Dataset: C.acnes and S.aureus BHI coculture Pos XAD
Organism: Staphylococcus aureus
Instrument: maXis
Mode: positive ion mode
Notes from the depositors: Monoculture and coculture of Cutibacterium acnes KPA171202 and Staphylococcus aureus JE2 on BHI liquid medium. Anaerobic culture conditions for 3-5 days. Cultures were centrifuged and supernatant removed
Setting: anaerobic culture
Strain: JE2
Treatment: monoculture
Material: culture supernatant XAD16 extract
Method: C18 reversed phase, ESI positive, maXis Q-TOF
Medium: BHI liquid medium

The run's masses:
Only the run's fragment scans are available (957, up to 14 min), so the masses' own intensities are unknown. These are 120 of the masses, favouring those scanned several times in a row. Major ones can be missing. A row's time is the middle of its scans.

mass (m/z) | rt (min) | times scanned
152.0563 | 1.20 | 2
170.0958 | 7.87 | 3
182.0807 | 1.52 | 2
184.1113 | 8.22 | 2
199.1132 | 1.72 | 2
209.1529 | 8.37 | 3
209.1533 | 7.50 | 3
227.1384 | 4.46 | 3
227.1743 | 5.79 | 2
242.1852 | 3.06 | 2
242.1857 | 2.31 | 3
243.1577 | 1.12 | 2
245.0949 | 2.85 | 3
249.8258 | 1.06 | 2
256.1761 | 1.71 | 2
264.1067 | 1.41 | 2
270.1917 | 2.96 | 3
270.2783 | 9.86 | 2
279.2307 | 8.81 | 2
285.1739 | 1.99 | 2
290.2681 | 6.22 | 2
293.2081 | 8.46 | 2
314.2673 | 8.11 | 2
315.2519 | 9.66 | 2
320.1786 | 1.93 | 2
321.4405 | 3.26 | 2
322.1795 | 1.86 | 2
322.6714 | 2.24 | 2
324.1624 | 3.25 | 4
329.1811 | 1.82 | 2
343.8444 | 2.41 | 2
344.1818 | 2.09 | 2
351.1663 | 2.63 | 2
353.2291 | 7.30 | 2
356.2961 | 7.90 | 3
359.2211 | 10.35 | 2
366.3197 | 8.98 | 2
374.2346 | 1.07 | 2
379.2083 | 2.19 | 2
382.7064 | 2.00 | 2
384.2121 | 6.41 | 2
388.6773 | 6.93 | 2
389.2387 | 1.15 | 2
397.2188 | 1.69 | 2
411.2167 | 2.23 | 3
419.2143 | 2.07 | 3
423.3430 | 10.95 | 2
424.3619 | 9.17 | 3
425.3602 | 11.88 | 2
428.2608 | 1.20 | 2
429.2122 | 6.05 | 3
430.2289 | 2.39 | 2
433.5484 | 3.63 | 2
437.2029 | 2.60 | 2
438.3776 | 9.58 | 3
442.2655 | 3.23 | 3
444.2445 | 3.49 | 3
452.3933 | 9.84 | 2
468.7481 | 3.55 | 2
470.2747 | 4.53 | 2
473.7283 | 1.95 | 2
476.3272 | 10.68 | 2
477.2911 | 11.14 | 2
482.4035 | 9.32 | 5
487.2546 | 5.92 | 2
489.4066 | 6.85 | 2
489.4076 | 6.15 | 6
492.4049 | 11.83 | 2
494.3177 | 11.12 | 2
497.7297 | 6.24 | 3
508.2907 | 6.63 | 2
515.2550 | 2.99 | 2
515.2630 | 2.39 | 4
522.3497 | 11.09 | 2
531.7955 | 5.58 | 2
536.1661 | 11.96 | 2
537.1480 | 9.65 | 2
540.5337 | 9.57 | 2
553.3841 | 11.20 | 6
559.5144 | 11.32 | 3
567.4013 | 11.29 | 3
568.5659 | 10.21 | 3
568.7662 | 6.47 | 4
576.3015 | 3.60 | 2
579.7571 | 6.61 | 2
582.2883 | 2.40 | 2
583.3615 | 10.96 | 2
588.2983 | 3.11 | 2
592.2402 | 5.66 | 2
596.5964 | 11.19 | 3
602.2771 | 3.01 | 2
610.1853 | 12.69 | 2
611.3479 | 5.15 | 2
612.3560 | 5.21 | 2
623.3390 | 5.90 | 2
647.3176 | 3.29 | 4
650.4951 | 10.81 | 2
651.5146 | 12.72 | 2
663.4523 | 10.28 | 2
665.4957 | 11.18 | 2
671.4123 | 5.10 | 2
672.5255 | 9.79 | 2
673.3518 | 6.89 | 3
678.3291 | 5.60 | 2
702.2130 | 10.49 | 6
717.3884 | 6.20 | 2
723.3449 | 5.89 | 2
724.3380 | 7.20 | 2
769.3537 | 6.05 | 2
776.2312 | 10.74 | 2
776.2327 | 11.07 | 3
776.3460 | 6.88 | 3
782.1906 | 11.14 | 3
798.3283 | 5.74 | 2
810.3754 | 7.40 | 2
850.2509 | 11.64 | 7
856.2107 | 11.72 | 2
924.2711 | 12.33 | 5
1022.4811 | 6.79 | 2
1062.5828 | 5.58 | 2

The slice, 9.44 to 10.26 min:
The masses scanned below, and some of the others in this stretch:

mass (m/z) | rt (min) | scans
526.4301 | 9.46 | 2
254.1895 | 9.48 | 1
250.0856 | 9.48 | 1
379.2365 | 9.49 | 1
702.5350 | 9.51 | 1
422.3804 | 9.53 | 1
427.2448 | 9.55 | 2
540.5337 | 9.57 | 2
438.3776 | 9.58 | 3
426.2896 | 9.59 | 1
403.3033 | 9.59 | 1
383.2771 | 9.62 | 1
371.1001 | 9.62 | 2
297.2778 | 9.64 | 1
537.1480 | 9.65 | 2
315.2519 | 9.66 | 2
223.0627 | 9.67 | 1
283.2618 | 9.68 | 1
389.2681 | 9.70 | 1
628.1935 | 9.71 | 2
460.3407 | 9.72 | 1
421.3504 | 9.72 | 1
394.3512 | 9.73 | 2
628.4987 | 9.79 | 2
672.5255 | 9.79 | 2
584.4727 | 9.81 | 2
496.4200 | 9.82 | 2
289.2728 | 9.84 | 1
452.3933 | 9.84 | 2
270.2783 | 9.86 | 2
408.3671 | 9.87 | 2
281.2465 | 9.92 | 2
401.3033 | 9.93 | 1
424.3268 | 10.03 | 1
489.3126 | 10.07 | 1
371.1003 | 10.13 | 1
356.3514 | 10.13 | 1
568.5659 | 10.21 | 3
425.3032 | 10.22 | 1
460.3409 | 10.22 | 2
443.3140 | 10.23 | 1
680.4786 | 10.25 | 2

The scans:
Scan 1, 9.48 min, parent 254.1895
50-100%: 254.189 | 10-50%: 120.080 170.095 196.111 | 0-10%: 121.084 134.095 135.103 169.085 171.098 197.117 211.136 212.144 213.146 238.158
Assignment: Composition C18H24N+; not identified further. Estimated probability 1.00.
Assigned peaks:
120.080 C8H10N+ (loss of C10H14)
134.095 C9H12N+ (loss of C9H12)
135.103 C9H13N+•
170.095 C12H12N+ (loss of C6H12)
196.111 C14H14N+ (loss of C4H10)
212.144 C15H18N+ (loss of C3H6)
238.158 C17H20N+ (loss of CH4)
254.189 precursor

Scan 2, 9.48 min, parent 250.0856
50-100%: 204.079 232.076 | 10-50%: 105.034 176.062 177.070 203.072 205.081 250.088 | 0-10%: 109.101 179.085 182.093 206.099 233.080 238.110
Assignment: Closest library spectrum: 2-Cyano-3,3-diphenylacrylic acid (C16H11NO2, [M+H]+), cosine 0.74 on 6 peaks; too weak to name it. Tentative formulas, best first: C16H12NO2+, score 0.95. The first would be C16H11NO2 as [M+H]+. Under C16H12NO2+: fragments: 232.076 C16H10NO+, 204.079 C15H10N+, 179.085 C14H11+, 177.070 C14H9+. Precursor loses H2O to 232.076, CH2O2 to 204.079.

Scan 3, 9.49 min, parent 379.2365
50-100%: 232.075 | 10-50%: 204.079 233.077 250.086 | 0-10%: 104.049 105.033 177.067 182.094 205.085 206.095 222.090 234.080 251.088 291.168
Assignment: Octocrylene, CCCCC(CC)COC(=O)C(C#N)=C(c1ccccc1)c1ccccc1; C24H27NO2, [M+NH4]+. No standard was run. Much of the strong signal is not assigned to this ion.

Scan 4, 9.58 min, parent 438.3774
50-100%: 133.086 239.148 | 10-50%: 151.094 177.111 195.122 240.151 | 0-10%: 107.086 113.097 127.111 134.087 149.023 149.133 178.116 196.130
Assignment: Ion C23H52NO6+, likely [M+NH4]+ of C23H48O6; structure open. Estimated probability 0.90.
Possible structures for C23H48O6 [M+NH4]+ (probability):
2-[2-[2-[2-(2-tridecoxyethoxy)ethoxy]ethoxy]ethoxy]ethanol, CCCCCCCCCCCCCOCCOCCOCCOCCOCCO, p=13%
CCCCCCCCCCCC(C)OCCOCCOCCOCCOCCO (in silico), p=12%
none of these, p=75%
Assigned peaks:
195.122 C8H19O5+
239.148 C10H23O6+ (loss of C13H29N)

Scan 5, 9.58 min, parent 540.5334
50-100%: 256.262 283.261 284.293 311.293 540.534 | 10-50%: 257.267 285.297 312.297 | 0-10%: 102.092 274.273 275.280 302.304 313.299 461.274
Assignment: Composition C34H70NO3+; not identified further. Estimated probability 0.99.
Assigned peaks:
256.262 C16H34NO+
274.273 C16H36NO2+
283.261 C18H35O2+
284.293 C18H38NO+
302.304 C18H40NO2+
311.293 C20H39O2+
540.534 precursor

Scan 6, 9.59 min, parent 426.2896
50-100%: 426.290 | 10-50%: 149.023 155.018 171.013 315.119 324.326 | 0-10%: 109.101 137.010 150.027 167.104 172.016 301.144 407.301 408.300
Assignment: Small ions: 109.101 C8H13+.

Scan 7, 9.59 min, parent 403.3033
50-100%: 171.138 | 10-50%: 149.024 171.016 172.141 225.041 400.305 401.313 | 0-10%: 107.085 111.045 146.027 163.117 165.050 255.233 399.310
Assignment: Tentatively Triethylene glycol bis(2-ethylhexanoate), CCCCC(CC)C(=O)OCCOCCOCCOC(=O)C(CC)CCCC or a related isomer (C22H42O6, [M+H]+).

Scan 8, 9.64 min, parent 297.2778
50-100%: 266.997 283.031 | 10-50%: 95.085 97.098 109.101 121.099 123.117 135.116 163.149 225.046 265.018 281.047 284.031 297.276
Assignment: Ion formula probably C19H37O2+. Much of the strong signal is not assigned to this ion.

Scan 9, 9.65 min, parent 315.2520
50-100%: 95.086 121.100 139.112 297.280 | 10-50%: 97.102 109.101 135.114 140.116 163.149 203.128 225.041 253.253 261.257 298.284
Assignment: Composition C18H35O4+; not identified further.

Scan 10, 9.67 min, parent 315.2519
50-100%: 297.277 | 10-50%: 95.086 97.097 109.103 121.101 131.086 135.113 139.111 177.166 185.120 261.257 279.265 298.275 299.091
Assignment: Ion formula probably C18H35O4+. Much of the strong signal is not assigned to this ion.

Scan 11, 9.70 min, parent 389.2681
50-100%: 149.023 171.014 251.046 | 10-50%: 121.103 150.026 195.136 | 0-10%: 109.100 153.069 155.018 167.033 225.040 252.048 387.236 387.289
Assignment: Ion C24H37O4+, likely [M+H]+ of C24H36O4; structure open. Much of the strong signal is not assigned to this ion.

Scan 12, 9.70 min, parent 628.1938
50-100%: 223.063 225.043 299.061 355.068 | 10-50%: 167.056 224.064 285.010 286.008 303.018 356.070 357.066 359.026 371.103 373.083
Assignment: Reads as siloxane background ion. Estimated probability 0.95.

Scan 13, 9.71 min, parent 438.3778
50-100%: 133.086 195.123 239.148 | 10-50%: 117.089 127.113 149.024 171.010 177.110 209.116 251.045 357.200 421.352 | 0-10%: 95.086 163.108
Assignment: Ion formula probably C23H52NO6+. Estimated probability 0.81.
Possible structures for C23H48O6 [M+NH4]+ (probability):
2-[2-[2-[2-(2-tridecoxyethoxy)ethoxy]ethoxy]ethoxy]ethanol, CCCCCCCCCCCCCOCCOCCOCCOCCOCCO, p=14%
none of these, p=86%
Assigned peaks:
95.086 C7H11+
195.123 C8H19O5+
239.148 C10H23O6+ (loss of C13H29N)
421.352 C23H49O6+ (loss of NH3)

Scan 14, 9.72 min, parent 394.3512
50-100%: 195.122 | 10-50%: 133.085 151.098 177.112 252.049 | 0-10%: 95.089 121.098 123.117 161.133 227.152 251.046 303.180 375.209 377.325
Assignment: Ion C21H48NO5+, likely [M+NH4]+ of C21H44O5; structure open. Estimated probability 0.75. Likely class: Organooxygen compounds.
Possible structures for C21H44O5 [M+NH4]+ (probability):
2-[2-[2-(2-tridecoxyethoxy)ethoxy]ethoxy]ethanol, CCCCCCCCCCCCCOCCOCCOCCOCCO, p=42%
none of these, p=58%
Assigned peaks:
123.117 C9H15+
195.122 C8H19O5+ (loss of C13H29N)
377.325 C21H45O5+ (loss of NH3)

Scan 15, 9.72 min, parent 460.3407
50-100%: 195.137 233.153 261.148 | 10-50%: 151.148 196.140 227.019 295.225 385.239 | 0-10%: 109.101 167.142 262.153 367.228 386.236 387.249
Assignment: Ion formula probably C28H46NO4+. Estimated probability 0.58.
Assigned peaks:
109.101 C8H13+
151.148 C11H19+
167.142 C11H19O+
195.137 C12H19O2+
233.153 C15H21O2+
261.148 C16H21O3+ (loss of C12H25NO)
295.225 C18H31O3+ (loss of C10H15NO)

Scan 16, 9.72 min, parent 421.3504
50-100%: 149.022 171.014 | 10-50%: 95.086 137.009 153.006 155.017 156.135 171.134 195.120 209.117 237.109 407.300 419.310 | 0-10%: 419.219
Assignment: Ion formula probably C23H49O6+. Another ion of the same compound would help confirm this. Much of the strong signal is not assigned to this ion.

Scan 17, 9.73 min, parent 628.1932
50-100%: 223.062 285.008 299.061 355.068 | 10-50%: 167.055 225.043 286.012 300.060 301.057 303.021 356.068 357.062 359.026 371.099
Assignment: Reads as siloxane background ion. Estimated probability 0.95.

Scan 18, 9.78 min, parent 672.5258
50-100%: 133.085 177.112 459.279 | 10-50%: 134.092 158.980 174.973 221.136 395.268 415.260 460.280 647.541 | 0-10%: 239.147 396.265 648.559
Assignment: Ion formula probably C34H74NO11+. A better scan would help confirm this. Estimated probability 0.73.
Possible structures for C34H70O11 [M+NH4]+ (probability):
CCCCCCCCCCCCCCOCCOCCOCCOCCOCCOCCOCCOCCOCCOCCO, p=13%
none of these, p=87%
Assigned peaks:
133.085 C6H13O3+
177.112 C8H17O4+
221.136 C10H21O5+
239.147 C10H23O6+
459.279 C20H43O11+

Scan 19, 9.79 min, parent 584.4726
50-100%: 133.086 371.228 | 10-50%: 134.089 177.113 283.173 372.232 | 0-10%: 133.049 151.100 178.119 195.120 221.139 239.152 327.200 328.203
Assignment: Ion formula probably C30H66NO9+. Estimated probability 0.66.
Possible structures for C30H62O9 [M+NH4]+ (probability):
CCCCCCCCCCCCCCOCCOCCOCCOCCOCCOCCOCCOCCO, p=47%
none of these, p=53%
Assigned peaks:
133.086 C6H13O3+
177.113 C8H17O4+
221.139 C10H21O5+
283.173 C12H27O7+
327.200 C14H31O8+
371.228 C16H35O9+

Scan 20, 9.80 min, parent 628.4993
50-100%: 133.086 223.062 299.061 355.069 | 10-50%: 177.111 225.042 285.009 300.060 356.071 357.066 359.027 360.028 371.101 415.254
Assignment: Reads as siloxane background ion. Estimated probability 0.95.

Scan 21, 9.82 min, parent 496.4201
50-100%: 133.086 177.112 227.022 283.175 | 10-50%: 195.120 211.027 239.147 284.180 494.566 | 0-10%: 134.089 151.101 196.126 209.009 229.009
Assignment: Ion formula probably C26H58NO7+. Estimated probability 0.65.
Possible structures for C26H54O7 [M+NH4]+ (probability):
3,6,9,12,15,18-Hexaoxadotriacontan-1-ol, CCCCCCCCCCCCCCOCCOCCOCCOCCOCCOCCO, p=38%
none of these, p=62%
Assigned peaks:
239.147 C10H23O6+
283.175 C12H27O7+

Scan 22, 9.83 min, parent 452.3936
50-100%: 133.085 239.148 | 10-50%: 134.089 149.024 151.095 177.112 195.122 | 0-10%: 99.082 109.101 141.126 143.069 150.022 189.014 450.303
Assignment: Ion C24H54NO6+, likely [M+NH4]+ of C24H50O6; structure open. Estimated probability 0.80.
Possible structures for C24H50O6 [M+NH4]+ (probability):
CCCCCCCCCCCCCCOCCOCCOCCOCCOCCO, p=13%
CCCCCCCCCCCCC(C)OCCOCCOCCOCCOCCO (in silico), p=9%
none of these, p=78%
Assigned peaks:
109.101 C8H13+
141.126 C9H17O+
143.069 C7H11O3+
195.122 C8H19O5+
239.148 C10H23O6+

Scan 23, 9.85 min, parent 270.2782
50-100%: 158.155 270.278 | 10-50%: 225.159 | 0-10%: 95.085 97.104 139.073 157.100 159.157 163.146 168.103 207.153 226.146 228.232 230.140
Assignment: Ion C17H36NO+, likely [M+H]+ of C17H35NO; structure open.

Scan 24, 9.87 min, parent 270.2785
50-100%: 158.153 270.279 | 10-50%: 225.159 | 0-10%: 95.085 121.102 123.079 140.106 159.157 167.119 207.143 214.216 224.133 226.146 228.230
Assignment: Ion C17H36NO+, likely [M+H]+ of C17H35NO; structure open. Estimated probability 0.84.
Possible structures for C17H35NO [M+H]+ (probability):
N-octylnonanamide, CCCCCCCCNC(=O)CCCCCCCC, p=20%
none of these, p=80%
Assigned peaks:
95.085 C7H11+
158.153 C9H20NO+ (loss of C8H16)
214.216 C13H28NO+ (loss of C4H8)
270.279 precursor

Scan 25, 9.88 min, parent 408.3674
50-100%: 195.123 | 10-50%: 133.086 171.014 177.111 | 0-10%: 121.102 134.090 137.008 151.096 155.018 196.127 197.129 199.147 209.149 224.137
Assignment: Ion C22H50NO5+, likely [M+NH4]+ of C22H46O5; structure open. Estimated probability 0.75.
Possible structures for C22H46O5 [M+NH4]+ (probability):
2-[2-[2-(2-tetradecoxyethoxy)ethoxy]ethoxy]ethanol, CCCCCCCCCCCCCCOCCOCCOCCOCCO, p=46%
2-[2-[2-(2-tetradecan-6-yloxyethoxy)ethoxy]ethoxy]ethanol, CCCCCCCCC(CCCCC)OCCOCCOCCOCCO, p=3%
none of these, p=51%
Assigned peaks:
121.102 C9H13+
151.096 C6H15O4+
195.123 C8H19O5+

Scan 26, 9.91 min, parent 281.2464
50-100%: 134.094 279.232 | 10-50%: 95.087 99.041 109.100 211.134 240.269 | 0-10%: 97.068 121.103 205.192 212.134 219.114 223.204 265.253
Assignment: Ion C18H33O2+, likely [M+H]+ of C18H32O2; structure open.

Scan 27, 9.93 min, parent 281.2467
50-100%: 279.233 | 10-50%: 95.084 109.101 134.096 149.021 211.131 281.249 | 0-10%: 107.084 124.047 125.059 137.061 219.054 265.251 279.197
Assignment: Ion formula probably C18H33O2+.

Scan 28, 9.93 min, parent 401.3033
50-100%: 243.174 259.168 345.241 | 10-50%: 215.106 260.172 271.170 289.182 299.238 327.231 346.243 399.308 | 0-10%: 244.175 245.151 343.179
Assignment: Ion C26H41O3+, likely [M+H]+ of C26H40O3; structure open. Estimated probability 0.82.
Assigned peaks:
215.106 C14H15O2+ (loss of C12H26O)
243.174 C17H23O+ (loss of C9H18O2)
245.151 C16H21O2+ (loss of C10H20O)
259.168 C17H23O2+ (loss of C9H18O)
271.170 C18H23O2+ (loss of C8H18O)
299.238 C21H31O+ (loss of C5H10O2)
327.231 C22H31O2+ (loss of C4H10O)
345.241 C22H33O3+ (loss of C4H8)

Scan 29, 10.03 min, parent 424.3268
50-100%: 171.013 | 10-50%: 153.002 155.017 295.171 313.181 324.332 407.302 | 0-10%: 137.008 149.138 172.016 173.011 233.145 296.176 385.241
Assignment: Precursor loses NH3 to 407.302.

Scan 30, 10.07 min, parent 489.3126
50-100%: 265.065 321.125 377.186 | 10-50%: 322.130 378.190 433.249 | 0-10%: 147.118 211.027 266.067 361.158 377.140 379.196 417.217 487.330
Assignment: Tentative formulas, best first: C28H45N2O3S+, score 0.08. Precursor loses C4H8 to 433.249.

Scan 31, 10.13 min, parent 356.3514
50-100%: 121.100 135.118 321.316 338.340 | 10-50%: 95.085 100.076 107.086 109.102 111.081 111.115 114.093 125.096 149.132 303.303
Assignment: Ion C22H46NO2+, likely [M+H]+ of C22H45NO2; structure open. Estimated probability 0.79. Likely class: Fatty Acyls.
Possible structures for C22H45NO2 [M+H]+ (probability):
NC(=O)CCCCCCCCCCCCCCCCCCCCCO (in silico), p=13%
none of these, p=87%
Assigned peaks:
95.085 C7H11+
100.076 C5H10NO+
111.081 C7H11O+
121.100 C9H13+
125.096 C8H13O+
149.132 C11H17+
303.303 C22H39+ (loss of 2 H2O + NH3)
321.316 C22H41O+ (loss of H2O + NH3)
338.340 C22H44NO+ (loss of H2O)

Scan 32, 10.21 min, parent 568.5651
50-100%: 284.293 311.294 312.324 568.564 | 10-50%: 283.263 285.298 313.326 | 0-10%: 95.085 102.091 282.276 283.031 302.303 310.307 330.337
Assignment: Composition C36H74NO3+; not identified further. Estimated probability 0.99. Likely class: Fatty Acyls.
Assigned peaks:
283.263 C18H35O2+
284.293 C18H38NO+
302.303 C18H40NO2+
311.294 C20H39O2+
312.324 C20H42NO+
330.337 C20H44NO2+
568.564 precursor

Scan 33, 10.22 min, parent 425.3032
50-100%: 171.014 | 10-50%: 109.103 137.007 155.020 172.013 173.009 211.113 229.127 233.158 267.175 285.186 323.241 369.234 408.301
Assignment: Ion formula probably C28H41O3+. Much of the strong signal is not assigned to this ion.

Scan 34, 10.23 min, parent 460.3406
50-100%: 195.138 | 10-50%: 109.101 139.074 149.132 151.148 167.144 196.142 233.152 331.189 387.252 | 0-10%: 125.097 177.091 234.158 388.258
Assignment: Ion formula probably C28H46NO4+. Estimated probability 0.67.
Assigned peaks:
109.101 C8H13+
139.074 C8H11O2+
149.132 C11H17+
151.148 C11H19+
167.144 C11H19O+
177.091 C11H13O2+
195.138 C12H19O2+
233.152 C15H21O2+
331.189 C20H27O4+ (loss of C8H19N)
387.252 C24H35O4+ (loss of C4H11N)

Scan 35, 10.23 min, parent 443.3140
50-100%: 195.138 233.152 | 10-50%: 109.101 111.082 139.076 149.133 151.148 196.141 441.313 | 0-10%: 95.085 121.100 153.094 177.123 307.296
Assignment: Ion formula probably C28H43O4+. Estimated probability 0.58.
Assigned peaks:
95.085 C7H11+
109.101 C8H13+
121.100 C9H13+
149.133 C11H17+
151.148 C11H19+
195.138 C12H19O2+
233.152 C15H21O2+

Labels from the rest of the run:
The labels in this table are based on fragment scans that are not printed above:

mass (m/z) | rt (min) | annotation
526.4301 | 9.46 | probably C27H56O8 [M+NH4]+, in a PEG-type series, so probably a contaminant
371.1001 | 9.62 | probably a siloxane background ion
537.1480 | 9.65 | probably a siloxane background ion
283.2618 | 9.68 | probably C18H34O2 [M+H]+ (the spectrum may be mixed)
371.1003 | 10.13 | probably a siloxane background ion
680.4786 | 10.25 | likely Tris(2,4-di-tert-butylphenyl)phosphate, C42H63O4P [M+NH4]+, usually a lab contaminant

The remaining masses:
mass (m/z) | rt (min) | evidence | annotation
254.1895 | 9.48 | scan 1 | C18H24N+
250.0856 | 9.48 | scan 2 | unknown
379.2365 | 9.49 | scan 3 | likely Octocrylene, C24H27NO2 [M+NH4]+ (the spectrum may be mixed), usually a lab contaminant
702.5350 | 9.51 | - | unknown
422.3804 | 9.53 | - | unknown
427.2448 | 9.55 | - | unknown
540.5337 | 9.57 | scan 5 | C34H70NO3+
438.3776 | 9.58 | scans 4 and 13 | probably C23H48O6 [M+NH4]+, in a PEG-type series, so probably a contaminant
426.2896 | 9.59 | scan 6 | unknown
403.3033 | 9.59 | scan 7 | tentatively Triethylene glycol bis(2-ethylhexanoate) or an isomer, C22H42O6 [M+H]+, usually a lab contaminant
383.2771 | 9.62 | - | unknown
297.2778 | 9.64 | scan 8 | tentatively C19H37O2+ (the spectrum may be mixed)
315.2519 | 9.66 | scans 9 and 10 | probably C18H35O4+
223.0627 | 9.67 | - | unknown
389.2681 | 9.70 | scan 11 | probably C24H36O4 [M+H]+ (the spectrum may be mixed)
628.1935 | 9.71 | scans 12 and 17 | probably a siloxane background ion
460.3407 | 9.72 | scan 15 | tentatively C28H46NO4+
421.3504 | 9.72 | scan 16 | tentatively C23H49O6+ (the spectrum may be mixed)
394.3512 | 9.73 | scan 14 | probably C21H44O5 [M+NH4]+, in a PEG-type series, so probably a contaminant
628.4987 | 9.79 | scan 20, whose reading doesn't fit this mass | unknown
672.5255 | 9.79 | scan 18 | tentatively C34H74NO11+
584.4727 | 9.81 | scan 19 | tentatively C30H66NO9+
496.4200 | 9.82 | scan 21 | tentatively C26H58NO7+
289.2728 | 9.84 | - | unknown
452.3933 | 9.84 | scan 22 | probably C24H50O6 [M+NH4]+
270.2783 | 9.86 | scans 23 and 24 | probably C17H35NO [M+H]+
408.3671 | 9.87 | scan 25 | probably C22H46O5 [M+NH4]+
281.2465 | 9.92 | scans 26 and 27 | probably C18H32O2 [M+H]+
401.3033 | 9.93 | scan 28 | probably C26H40O3 [M+H]+
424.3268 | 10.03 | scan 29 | unknown
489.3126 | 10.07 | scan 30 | unknown
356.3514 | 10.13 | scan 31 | probably C22H45NO2 [M+H]+
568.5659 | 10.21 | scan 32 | C36H74NO3+
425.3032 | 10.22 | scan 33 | tentatively C28H41O3+ (the spectrum may be mixed)
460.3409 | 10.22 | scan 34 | tentatively C28H46NO4+
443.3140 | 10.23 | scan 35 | tentatively C28H43O4+